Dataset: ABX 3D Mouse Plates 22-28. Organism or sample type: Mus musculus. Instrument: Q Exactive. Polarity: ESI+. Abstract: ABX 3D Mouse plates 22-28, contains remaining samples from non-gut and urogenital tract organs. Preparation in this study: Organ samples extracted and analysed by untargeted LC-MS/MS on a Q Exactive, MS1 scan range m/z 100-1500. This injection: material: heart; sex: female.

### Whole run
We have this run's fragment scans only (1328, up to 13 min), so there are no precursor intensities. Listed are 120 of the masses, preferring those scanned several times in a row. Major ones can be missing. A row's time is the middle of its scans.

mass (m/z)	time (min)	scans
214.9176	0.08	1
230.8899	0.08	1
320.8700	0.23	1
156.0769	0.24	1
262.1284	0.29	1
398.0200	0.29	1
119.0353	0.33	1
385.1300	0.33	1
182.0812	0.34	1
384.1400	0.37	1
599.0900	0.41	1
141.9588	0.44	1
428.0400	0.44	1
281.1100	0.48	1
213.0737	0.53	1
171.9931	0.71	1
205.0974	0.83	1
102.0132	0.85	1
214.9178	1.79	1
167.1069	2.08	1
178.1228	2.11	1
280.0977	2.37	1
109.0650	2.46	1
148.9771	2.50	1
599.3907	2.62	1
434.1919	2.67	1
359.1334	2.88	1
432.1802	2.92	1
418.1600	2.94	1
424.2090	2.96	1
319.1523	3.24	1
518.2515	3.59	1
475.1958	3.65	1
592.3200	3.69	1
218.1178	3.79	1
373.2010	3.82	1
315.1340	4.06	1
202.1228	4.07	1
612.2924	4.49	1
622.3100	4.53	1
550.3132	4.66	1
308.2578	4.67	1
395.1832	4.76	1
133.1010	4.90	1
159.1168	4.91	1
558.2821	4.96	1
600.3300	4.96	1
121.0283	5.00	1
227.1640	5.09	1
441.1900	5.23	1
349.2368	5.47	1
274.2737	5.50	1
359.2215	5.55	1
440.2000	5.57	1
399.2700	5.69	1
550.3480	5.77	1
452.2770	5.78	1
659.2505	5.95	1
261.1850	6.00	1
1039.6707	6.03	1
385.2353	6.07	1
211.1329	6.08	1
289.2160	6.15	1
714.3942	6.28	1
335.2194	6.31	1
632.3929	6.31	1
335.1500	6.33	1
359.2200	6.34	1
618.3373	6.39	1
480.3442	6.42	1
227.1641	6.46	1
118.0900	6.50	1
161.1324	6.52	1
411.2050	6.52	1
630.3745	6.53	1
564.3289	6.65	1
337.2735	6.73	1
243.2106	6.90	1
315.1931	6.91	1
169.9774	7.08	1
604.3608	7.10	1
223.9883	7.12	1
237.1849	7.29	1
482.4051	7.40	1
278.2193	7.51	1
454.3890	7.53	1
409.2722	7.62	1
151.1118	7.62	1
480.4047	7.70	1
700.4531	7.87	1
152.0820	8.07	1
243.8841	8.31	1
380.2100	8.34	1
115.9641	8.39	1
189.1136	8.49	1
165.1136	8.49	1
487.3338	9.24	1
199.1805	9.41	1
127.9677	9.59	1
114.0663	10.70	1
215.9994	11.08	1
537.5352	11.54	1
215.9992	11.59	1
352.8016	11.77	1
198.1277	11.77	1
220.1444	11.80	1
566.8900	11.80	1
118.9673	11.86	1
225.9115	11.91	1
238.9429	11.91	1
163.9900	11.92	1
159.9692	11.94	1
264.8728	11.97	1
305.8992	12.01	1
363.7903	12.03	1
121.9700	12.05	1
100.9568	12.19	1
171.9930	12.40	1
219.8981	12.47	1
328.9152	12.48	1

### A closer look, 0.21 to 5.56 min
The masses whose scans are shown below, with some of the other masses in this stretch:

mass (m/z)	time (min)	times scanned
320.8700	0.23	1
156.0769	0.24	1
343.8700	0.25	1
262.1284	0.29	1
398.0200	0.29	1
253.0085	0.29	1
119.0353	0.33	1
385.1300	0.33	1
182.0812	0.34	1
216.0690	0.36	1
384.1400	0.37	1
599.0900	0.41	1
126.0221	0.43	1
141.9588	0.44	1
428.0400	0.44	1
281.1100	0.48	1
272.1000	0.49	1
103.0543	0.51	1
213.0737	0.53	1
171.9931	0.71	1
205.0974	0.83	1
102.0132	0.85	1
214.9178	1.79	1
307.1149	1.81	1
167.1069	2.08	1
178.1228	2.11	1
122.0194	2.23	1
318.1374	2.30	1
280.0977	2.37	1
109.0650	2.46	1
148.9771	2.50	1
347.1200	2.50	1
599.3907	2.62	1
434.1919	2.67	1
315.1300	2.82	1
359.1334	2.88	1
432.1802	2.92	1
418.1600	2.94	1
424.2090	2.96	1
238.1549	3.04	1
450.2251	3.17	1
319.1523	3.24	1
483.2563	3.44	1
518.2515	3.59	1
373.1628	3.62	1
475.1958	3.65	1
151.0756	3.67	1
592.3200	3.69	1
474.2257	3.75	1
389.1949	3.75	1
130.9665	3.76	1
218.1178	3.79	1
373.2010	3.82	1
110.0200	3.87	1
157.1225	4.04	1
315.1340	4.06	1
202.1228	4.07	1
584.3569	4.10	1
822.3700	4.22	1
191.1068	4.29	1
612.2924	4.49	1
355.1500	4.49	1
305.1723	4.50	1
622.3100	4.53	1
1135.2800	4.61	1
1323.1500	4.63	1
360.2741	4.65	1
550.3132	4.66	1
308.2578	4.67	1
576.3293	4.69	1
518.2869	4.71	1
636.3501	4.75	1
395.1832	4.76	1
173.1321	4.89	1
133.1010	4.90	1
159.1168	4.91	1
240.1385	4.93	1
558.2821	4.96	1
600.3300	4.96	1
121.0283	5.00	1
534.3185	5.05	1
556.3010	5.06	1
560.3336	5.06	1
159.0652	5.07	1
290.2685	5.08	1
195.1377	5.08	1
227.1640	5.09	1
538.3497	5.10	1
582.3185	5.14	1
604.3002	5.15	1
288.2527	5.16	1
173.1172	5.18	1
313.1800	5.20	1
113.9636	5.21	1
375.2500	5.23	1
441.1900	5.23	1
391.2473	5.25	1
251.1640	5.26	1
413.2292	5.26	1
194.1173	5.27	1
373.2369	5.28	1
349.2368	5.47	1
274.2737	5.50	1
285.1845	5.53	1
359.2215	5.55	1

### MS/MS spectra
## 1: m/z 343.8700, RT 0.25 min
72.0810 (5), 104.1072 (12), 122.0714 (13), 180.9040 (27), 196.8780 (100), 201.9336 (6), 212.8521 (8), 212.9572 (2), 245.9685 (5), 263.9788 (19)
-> Likely inorganic or metal-containing ion. Estimated probability 0.80.

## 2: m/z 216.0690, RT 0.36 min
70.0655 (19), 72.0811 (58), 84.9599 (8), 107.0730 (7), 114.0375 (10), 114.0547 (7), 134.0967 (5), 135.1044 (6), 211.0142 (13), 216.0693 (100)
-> Likely formula C9H13NO3S ([M+H]+, ion C9H14NO3S+). A better scan would help confirm this. Estimated probability 0.72.
Peak formulas, by exact mass:
  m/z 70.0655 C4H8N+
  m/z 72.0811 C4H10N+
  m/z 107.0730 C7H9N+•
  m/z 114.0375 C5H8NS+
  m/z 114.0547 C5H8NO2+
  m/z 134.0967 C9H12N+
  m/z 216.0693 precursor

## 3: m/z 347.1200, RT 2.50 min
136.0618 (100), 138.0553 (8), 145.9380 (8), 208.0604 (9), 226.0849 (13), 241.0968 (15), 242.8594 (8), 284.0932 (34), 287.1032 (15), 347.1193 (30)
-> By mass alone: 138.0553 C7H8NO2+, 136.0618 C5H6N5+. Possible markers: 136.0618 (protonated adenine).

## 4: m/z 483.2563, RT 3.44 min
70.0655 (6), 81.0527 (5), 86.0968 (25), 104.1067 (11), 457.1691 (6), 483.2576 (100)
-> By mass alone: 104.1067 C5H14NO+, 86.0968 C5H12N+, 70.0655 C4H8N+. Possible markers: 104.1067 (choline), 86.0968 (leucine or isoleucine immonium), 70.0655 (proline immonium).

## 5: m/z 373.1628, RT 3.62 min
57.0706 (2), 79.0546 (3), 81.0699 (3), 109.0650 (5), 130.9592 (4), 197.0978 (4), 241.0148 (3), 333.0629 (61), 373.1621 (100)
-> By mass alone: 109.0650 C7H9O+, 81.0699 C6H9+, 79.0546 C6H7+.

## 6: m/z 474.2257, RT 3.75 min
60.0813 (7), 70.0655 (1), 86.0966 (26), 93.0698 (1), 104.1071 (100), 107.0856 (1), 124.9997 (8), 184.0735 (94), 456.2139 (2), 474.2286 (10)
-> Tentative composition C22H37NO8P+. Estimated probability 0.73.
Peak formulas, by exact mass:
  m/z 60.0813 C3H10N+
  m/z 86.0966 C5H12N+
  m/z 104.1071 C5H14NO+
  m/z 124.9997 C2H6O4P+
  m/z 184.0735 C5H15NO4P+
  m/z 474.2286 precursor
Ranked candidates for C22H37NO8P [M+H]+:
  CCC=CC=CC(=O)OCC(COP(=O)(O)OCC[N+](C)(C)C)OC(=O)C=CC=CCC, p=36%
  none of these, p=64%

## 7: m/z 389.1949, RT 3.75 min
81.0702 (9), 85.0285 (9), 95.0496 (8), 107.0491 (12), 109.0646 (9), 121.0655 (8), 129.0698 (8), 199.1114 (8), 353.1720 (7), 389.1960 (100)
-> Tentative composition C22H29O6+. Estimated probability 0.64.
Peak formulas, by exact mass:
  m/z 81.0702 C6H9+
  m/z 85.0285 C4H5O2+
  m/z 95.0496 C6H7O+
  m/z 107.0491 C7H7O+
  m/z 109.0646 C7H9O+
  m/z 121.0655 C8H9O+
  m/z 129.0698 C10H9+
  m/z 199.1114 C14H15O+
  m/z 389.1960 precursor
Ranked candidates for C22H28O6 [M+H]+:
  16-phenoxy tetranor Prostaglandin E2, O=C(O)CCCC=CCC1C(=O)CC(O)C1C=CC(O)COc1ccccc1, p=10%
  COC(=O)CCC=CCC1C(=O)CC(O)C1C=CC(O)COc1ccccc1, p=6%
  O=C(O)CCCC(O)C(O)C=CC=CC=CC=CC(O)COc1ccccc1, p=5%
  none of these, p=79%

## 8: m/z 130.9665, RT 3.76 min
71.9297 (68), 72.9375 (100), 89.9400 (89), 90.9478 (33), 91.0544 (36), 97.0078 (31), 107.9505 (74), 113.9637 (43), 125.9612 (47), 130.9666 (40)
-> Reads as iron adduct ion (FeC2H5NO2+). Estimated probability 0.97.

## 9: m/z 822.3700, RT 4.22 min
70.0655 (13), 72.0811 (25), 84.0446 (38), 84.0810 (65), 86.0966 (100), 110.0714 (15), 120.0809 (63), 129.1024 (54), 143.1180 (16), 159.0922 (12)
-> By mass alone: 159.0922 C10H11N2+, 143.1180 C7H15N2O+, 129.1024 C6H13N2O+, 120.0809 C8H10N+, 110.0714 C5H8N3+, 86.0966 C5H12N+, 84.0810 C5H10N+, 84.0446 C4H6NO+, 72.0811 C4H10N+, 70.0655 C4H8N+. Possible markers: 120.0809 (phenylalanine immonium), 84.0810 (lysine or pipecolate immonium), 84.0446 (glutamate or glutamine fragment).

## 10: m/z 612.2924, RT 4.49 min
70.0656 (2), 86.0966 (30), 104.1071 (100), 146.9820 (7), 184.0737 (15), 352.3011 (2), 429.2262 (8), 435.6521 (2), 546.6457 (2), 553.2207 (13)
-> Tentative composition C28H48NNaO10P+. Estimated probability 0.66.
Peak formulas, by exact mass:
  m/z 86.0966 C5H12N+
  m/z 104.1071 C5H14NO+
  m/z 146.9820 C2H5NaO4P+

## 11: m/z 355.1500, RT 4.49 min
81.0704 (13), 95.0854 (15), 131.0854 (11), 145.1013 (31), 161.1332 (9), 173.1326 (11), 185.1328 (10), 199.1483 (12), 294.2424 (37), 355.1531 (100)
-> By mass alone: 173.1326 C13H17+, 161.1332 C12H17+, 145.1013 C11H13+, 131.0854 C10H11+, 95.0854 C7H11+, 81.0704 C6H9+.

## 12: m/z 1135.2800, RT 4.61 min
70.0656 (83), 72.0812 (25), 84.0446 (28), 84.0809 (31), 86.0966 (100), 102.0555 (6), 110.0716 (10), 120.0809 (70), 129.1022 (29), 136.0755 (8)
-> By mass alone: 136.0755 C8H10NO+, 129.1022 C6H13N2O+, 120.0809 C8H10N+, 110.0716 C5H8N3+, 102.0555 C4H8NO2+, 86.0966 C5H12N+, 84.0809 C5H10N+, 84.0446 C4H6NO+, 72.0812 C4H10N+, 70.0656 C4H8N+. Possible markers: 120.0809 (phenylalanine immonium), 86.0966 (leucine or isoleucine immonium), 84.0809 (lysine or pipecolate immonium).

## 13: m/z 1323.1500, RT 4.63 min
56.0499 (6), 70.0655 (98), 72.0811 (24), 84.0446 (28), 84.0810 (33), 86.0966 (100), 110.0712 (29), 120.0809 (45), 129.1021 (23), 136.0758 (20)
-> By mass alone: 136.0758 C8H10NO+, 129.1021 C6H13N2O+, 120.0809 C8H10N+, 110.0712 C5H8N3+, 86.0966 C5H12N+, 84.0810 C5H10N+, 84.0446 C4H6NO+, 72.0811 C4H10N+, 70.0655 C4H8N+, 56.0499 C3H6N+. Possible markers: 136.0758 (tyrosine immonium), 120.0809 (phenylalanine immonium), 110.0712 (histidine immonium).

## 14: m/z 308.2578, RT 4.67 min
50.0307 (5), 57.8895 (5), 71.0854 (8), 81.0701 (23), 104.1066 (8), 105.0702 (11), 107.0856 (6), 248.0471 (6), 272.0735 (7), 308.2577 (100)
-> The ion is C19H34NO2+. Estimated probability 0.99.
Peak formulas, by exact mass:
  m/z 71.0854 C5H11+
  m/z 81.0701 C6H9+
  m/z 104.1066 C5H14NO+
  m/z 105.0702 C8H9+
  m/z 107.0856 C8H11+
  m/z 308.2577 precursor

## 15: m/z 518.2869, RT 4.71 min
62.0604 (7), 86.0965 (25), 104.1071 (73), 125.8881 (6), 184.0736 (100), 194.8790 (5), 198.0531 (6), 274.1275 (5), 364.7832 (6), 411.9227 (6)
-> By mass alone: 104.1071 C5H14NO+, 86.0965 C5H12N+, 62.0604 C2H8NO+. Possible markers: 104.1071 (choline).

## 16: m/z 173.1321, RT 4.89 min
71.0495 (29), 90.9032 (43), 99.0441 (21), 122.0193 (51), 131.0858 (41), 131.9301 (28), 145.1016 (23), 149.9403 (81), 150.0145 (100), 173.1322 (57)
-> Tentative composition C13H17+. Much of the strong signal is not assigned to this ion.

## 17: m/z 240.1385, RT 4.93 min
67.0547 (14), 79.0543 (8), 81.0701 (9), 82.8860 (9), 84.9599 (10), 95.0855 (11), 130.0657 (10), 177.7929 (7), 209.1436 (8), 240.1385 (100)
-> Tentative composition C16H18NO+. Estimated probability 0.67.
Peak formulas, by exact mass:
  m/z 67.0547 C5H7+
  m/z 79.0543 C6H7+
  m/z 81.0701 C6H9+
  m/z 95.0855 C7H11+
  m/z 130.0657 C9H8N+
  m/z 240.1385 precursor
Ranked candidates for C16H17NO [M+H]+:
  4-(indol-1-ylmethyl)-3-methylcyclohex-2-en-1-one, CC1=CC(=O)CCC1Cn1ccc2ccccc21, p=11%
  none of these, p=89%

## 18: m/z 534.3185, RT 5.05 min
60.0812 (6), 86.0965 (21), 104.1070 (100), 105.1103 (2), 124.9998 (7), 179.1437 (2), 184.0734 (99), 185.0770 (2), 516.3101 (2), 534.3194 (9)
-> Likely the lipid PC 18:2 (C26H48NO8P, [M+H]+). Estimated probability 0.88.
Peak formulas, by exact mass:
  m/z 60.0812 C3H10N+
  m/z 86.0965 C5H12N+
  m/z 104.1070 C5H14NO+
  m/z 124.9998 C2H6O4P+
  m/z 184.0734 C5H15NO4P+
  m/z 534.3194 precursor

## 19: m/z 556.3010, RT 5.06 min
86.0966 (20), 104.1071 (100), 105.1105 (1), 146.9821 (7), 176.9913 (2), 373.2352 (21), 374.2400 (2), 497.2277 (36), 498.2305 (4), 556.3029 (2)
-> Comes out with scan 18, and the two masses fit one molecule, C26H48NO8P, as [M+H]+ there and [M+Na]+ here. That would make the ion C26H48NNaO8P+.
Peak formulas, by exact mass:
  m/z 86.0966 C5H12N+
  m/z 104.1071 C5H14NO+
  m/z 146.9821 C2H5NaO4P+
  m/z 497.2277 C23H39NaO8P+
  m/z 556.3029 precursor
Ranked candidates for C26H48NO8P [M+Na]+:
  CCCCCc1oc(CCCCCCC(=O)OCC(O)COP(=O)([O-])OCC[N+](C)(C)C)c(C)c1C (in silico), p=12%
  CCCCCc1oc(CCCCCCC(=O)OC(CO)COP(=O)([O-])OCC[N+](C)(C)C)c(C)c1C (in silico), p=5%
  none of these, p=83%

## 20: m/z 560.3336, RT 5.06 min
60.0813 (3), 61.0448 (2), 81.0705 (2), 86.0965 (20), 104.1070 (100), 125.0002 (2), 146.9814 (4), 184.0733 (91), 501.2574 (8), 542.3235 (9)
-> Tentative composition C28H51NO8P+. This ion alone may not settle the call. Estimated probability 0.75.
Peak formulas, by exact mass:
  m/z 86.0965 C5H12N+
  m/z 104.1070 C5H14NO+
  m/z 184.0733 C5H15NO4P+
  m/z 542.3235 C28H49NO7P+

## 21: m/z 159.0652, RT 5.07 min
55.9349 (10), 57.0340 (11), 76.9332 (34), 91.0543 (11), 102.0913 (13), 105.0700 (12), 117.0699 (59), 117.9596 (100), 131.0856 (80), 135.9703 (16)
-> Tentative composition C7H11O4+. A better scan would help confirm this. Much of the strong signal is not assigned to this ion.

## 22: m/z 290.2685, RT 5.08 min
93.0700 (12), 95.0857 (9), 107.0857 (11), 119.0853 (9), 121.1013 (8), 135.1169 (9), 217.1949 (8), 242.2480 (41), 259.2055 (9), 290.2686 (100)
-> Tentative composition C16H36NO3+. Estimated probability 0.56.
Peak formulas, by exact mass:
  m/z 93.0700 C7H9+
  m/z 95.0857 C7H11+
  m/z 107.0857 C8H11+
  m/z 119.0853 C9H11+
  m/z 121.1013 C9H13+
  m/z 135.1169 C10H15+
  m/z 242.2480 C15H32NO+
  m/z 290.2686 precursor

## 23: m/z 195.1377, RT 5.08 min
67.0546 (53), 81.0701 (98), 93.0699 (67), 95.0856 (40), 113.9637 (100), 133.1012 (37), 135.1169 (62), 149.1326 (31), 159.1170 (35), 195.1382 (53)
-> Likely formula C12H18O2 ([M+H]+, ion C12H19O2+). Estimated probability 0.93. Class: Lactones.
Peak formulas, by exact mass:
  m/z 67.0546 C5H7+
  m/z 81.0701 C6H9+
  m/z 93.0699 C7H9+
  m/z 95.0856 C7H11+
  m/z 133.1012 C10H13+
  m/z 135.1169 C10H15+
  m/z 149.1326 C11H17+
  m/z 159.1170 C12H15+
  m/z 195.1382 precursor

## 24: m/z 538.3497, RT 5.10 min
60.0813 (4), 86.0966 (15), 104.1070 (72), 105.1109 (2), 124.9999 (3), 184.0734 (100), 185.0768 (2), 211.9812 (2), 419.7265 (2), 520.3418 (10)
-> [M+H]+ of LPC 18:1;O, C26H52NO8P. Estimated probability 0.91.
Peak formulas, by exact mass:
  m/z 86.0966 C5H12N+
  m/z 104.1070 C5H14NO+
  m/z 184.0734 C5H15NO4P+
  m/z 520.3418 C26H51NO7P+

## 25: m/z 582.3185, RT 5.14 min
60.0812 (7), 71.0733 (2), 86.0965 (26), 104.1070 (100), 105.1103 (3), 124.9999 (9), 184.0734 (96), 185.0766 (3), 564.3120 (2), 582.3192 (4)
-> Tentative composition C30H49NO8P+. Estimated probability 0.76.
Peak formulas, by exact mass:
  m/z 60.0812 C3H10N+
  m/z 86.0965 C5H12N+
  m/z 104.1070 C5H14NO+
  m/z 124.9999 C2H6O4P+
  m/z 184.0734 C5H15NO4P+
  m/z 582.3192 precursor

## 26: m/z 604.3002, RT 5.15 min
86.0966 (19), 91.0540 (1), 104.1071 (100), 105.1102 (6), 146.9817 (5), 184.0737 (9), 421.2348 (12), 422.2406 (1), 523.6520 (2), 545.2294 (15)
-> By mass alone: 104.1071 C5H14NO+, 86.0966 C5H12N+. Possible markers: 104.1071 (choline). Ranked ion formulas (unconfirmed): C30H48NNaO8P+ 0.18.

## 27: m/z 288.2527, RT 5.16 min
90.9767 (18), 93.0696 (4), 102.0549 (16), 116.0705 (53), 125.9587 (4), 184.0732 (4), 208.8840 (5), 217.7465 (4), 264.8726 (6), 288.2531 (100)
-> Tentative composition C16H34NO3+. A better scan would help confirm this. Estimated probability 0.76.
Peak formulas, by exact mass:
  m/z 93.0696 C7H9+
  m/z 102.0549 C4H8NO2+
  m/z 116.0705 C5H10NO2+
  m/z 288.2531 precursor

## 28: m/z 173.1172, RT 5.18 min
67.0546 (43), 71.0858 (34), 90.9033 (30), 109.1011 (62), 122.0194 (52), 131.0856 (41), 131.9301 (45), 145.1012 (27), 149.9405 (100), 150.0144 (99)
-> Likely formula C9H16O3 ([M+H]+, ion C9H17O3+). Much of the strong signal is not assigned to this ion.

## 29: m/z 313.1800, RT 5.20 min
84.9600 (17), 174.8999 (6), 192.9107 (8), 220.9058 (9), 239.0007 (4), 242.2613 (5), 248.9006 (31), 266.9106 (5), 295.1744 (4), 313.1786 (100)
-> Tentative composition C20H25O3+. May be an in-source fragment.

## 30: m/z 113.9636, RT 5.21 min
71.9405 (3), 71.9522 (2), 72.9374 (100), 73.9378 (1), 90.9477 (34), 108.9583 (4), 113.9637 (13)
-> Likely inorganic or metal-containing ion. Estimated probability 0.80.

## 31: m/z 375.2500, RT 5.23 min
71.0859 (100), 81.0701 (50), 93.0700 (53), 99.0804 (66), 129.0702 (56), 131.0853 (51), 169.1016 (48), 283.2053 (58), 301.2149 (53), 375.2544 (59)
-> By mass alone: 169.1016 C13H13+, 131.0853 C10H11+, 129.0702 C10H9+, 99.0804 C6H11O+, 93.0700 C7H9+, 81.0701 C6H9+, 71.0859 C5H11+. Ranked ion formulas (unconfirmed): C21H36NaO4+ 0.11.

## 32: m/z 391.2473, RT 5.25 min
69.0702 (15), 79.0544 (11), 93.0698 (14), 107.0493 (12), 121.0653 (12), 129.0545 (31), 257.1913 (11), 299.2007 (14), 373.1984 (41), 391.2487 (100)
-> Tentative composition C23H35O5+. Estimated probability 0.56.
Peak formulas, by exact mass:
  m/z 69.0702 C5H9+
  m/z 79.0544 C6H7+
  m/z 93.0698 C7H9+
  m/z 107.0493 C7H7O+
  m/z 121.0653 C8H9O+
  m/z 129.0545 C6H9O3+
  m/z 299.2007 C20H27O2+
  m/z 391.2487 precursor
Ranked candidates for C23H34O5 [M+H]+:
  CC=CC=CC(C)(O)CC=CC1C(O)CC(=O)C1CCC=CCCC(=O)OC, p=4%
  C=C(C)C=CC(C)(O)CC=CC1C(O)CC(=O)C1CCC=CCCC(=O)OC, p=3%
  C=CC(C)=CC(C)(O)CC=CC1C(O)CC(=O)C1CCC=CCCC(=O)OC, p=3%
  none of these, p=90%

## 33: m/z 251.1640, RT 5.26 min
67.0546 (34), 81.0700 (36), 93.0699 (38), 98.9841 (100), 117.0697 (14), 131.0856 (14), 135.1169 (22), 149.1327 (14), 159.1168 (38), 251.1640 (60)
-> The ion is C15H23O3+. Estimated probability 1.00.
Peak formulas, by exact mass:
  m/z 67.0546 C5H7+
  m/z 81.0700 C6H9+
  m/z 93.0699 C7H9+
  m/z 117.0697 C9H9+
  m/z 131.0856 C10H11+
  m/z 135.1169 C10H15+
  m/z 149.1327 C11H17+
  m/z 159.1168 C12H15+
  m/z 251.1640 precursor

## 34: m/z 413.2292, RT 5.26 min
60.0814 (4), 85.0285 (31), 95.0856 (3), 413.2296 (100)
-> Tentative composition C23H34NaO5+. This ion alone may not settle the call. Estimated probability 0.79.
Peak formulas, by exact mass:
  m/z 85.0285 C4H5O2+
  m/z 95.0856 C7H11+
  m/z 413.2296 precursor

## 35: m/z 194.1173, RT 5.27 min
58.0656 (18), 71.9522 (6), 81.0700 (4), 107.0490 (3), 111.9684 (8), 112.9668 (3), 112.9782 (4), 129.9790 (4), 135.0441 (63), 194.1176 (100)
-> Likely formula C11H16NO2 ([M]+, ion C11H16NO2+). Estimated probability 0.78.
Peak formulas, by exact mass:
  m/z 58.0656 C3H8N+
  m/z 81.0700 C6H9+
  m/z 107.0490 C7H7O+
  m/z 135.0441 C8H7O2+
  m/z 194.1176 precursor
Ranked candidates for C11H16NO2 [M]+:
  (4-carboxyphenyl)methyl-trimethylazanium, C[N+](C)(C)Cc1ccc(C(=O)O)cc1, p=48%
  (3-carboxyphenyl)methyl-trimethylazanium, C[N+](C)(C)Cc1cccc(C(=O)O)c1, p=3%
  none of these, p=49%

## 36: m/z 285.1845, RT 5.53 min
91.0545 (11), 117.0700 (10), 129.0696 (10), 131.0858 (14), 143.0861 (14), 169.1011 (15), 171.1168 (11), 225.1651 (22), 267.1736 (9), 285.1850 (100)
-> The ion is C19H25O2+. Estimated probability 0.99.
Peak formulas, by exact mass:
  m/z 91.0545 C7H7+
  m/z 117.0700 C9H9+
  m/z 129.0696 C10H9+
  m/z 131.0858 C10H11+
  m/z 143.0861 C11H11+
  m/z 169.1011 C13H13+
  m/z 171.1168 C13H15+
  m/z 267.1736 C19H23O+
  m/z 285.1850 precursor

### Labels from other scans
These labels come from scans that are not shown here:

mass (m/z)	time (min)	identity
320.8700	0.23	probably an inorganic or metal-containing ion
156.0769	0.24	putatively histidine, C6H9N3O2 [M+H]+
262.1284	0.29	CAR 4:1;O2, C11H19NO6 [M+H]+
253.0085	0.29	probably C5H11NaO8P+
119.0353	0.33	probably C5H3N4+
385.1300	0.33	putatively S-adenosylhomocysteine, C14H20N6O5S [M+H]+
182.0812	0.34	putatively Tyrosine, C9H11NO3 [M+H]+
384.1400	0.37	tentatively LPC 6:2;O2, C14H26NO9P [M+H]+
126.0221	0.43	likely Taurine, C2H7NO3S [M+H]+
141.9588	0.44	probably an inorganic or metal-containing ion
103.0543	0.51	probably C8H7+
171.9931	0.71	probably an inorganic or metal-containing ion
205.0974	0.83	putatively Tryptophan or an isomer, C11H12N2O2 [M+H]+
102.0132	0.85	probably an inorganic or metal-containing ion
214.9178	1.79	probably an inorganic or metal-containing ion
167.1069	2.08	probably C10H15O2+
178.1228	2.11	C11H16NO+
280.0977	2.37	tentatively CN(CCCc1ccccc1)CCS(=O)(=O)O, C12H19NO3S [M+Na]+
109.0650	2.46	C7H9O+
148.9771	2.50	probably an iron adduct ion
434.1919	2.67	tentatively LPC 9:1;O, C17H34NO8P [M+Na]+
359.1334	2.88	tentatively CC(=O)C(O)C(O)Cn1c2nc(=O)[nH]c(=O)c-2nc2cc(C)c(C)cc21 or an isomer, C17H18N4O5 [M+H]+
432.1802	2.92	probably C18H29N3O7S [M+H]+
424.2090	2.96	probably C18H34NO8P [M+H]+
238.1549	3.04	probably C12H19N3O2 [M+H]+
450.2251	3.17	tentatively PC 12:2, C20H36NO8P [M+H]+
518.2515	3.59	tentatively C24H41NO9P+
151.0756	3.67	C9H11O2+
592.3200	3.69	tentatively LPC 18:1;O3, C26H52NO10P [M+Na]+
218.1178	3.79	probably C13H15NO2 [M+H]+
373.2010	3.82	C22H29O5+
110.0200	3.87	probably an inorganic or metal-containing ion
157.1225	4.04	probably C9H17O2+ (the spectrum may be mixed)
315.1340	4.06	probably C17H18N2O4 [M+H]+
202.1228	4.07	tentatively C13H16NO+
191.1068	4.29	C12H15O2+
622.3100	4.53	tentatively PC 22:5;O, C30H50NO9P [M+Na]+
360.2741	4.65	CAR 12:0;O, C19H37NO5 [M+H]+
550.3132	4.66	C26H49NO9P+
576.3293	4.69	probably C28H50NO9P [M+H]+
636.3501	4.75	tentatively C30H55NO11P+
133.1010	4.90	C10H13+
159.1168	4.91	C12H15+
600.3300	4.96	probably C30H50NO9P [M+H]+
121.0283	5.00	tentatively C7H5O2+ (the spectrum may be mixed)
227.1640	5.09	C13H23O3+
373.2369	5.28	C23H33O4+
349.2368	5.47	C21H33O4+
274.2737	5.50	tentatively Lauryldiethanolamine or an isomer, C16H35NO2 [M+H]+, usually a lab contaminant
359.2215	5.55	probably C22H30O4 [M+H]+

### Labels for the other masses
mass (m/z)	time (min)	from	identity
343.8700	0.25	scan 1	probably an inorganic or metal-containing ion
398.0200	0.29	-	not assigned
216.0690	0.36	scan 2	probably C9H13NO3S [M+H]+
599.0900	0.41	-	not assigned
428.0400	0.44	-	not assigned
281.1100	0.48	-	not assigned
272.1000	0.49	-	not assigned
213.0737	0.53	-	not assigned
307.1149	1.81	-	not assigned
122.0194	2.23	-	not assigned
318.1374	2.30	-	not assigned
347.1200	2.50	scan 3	not assigned
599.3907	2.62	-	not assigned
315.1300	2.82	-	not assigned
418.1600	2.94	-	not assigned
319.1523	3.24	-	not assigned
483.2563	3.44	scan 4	not assigned
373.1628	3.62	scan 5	not assigned
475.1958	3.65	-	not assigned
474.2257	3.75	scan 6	tentatively C22H37NO8P+
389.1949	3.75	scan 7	tentatively C22H29O6+
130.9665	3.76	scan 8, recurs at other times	probably an iron adduct ion (perhaps background, or a peak's tail)
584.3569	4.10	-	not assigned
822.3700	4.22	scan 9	not assigned
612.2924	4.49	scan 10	tentatively C28H48NNaO10P+
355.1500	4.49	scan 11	not assigned
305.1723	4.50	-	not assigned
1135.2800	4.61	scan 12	not assigned
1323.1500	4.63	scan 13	not assigned
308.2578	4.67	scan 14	C19H34NO2+
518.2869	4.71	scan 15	not assigned
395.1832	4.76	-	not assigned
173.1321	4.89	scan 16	tentatively C13H17+ (the spectrum may be mixed)
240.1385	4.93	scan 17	tentatively C16H18NO+
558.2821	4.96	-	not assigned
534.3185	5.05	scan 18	likely PC 18:2, C26H48NO8P [M+H]+
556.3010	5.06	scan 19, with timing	probably [M+Na]+ of the molecule that gives 534.3185 (likely PC 18:2)
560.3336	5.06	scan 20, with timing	tentatively C28H51NO8P+, though it may just be [M+Na]+ of the molecule that gives 538.3497 (LPC 18:1;O)
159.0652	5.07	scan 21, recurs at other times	tentatively C7H11O4+ (the spectrum may be mixed) (perhaps background, or a peak's tail)
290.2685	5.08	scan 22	tentatively C16H36NO3+
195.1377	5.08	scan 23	probably C12H18O2 [M+H]+
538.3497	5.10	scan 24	LPC 18:1;O, C26H52NO8P [M+H]+
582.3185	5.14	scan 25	tentatively C30H49NO8P+
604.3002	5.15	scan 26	not assigned
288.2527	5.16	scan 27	tentatively C16H34NO3+
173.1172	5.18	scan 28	probably C9H16O3 [M+H]+ (the spectrum may be mixed)
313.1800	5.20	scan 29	tentatively C20H25O3+
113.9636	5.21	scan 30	probably an inorganic or metal-containing ion
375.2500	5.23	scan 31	not assigned
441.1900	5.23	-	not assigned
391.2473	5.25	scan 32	tentatively C23H35O5+
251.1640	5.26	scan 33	C15H23O3+
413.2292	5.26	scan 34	tentatively C23H34NaO5+
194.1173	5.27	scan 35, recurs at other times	probably C11H16NO2 [M]+ (perhaps background, or a peak's tail)
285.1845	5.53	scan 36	C19H25O2+

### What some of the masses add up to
- At 5.05 min, 2 masses probably come from one molecule, likely PC 18:2 (C26H48NO8P): 534.3185 [M+H]+ and 556.3010 [M+Na]+.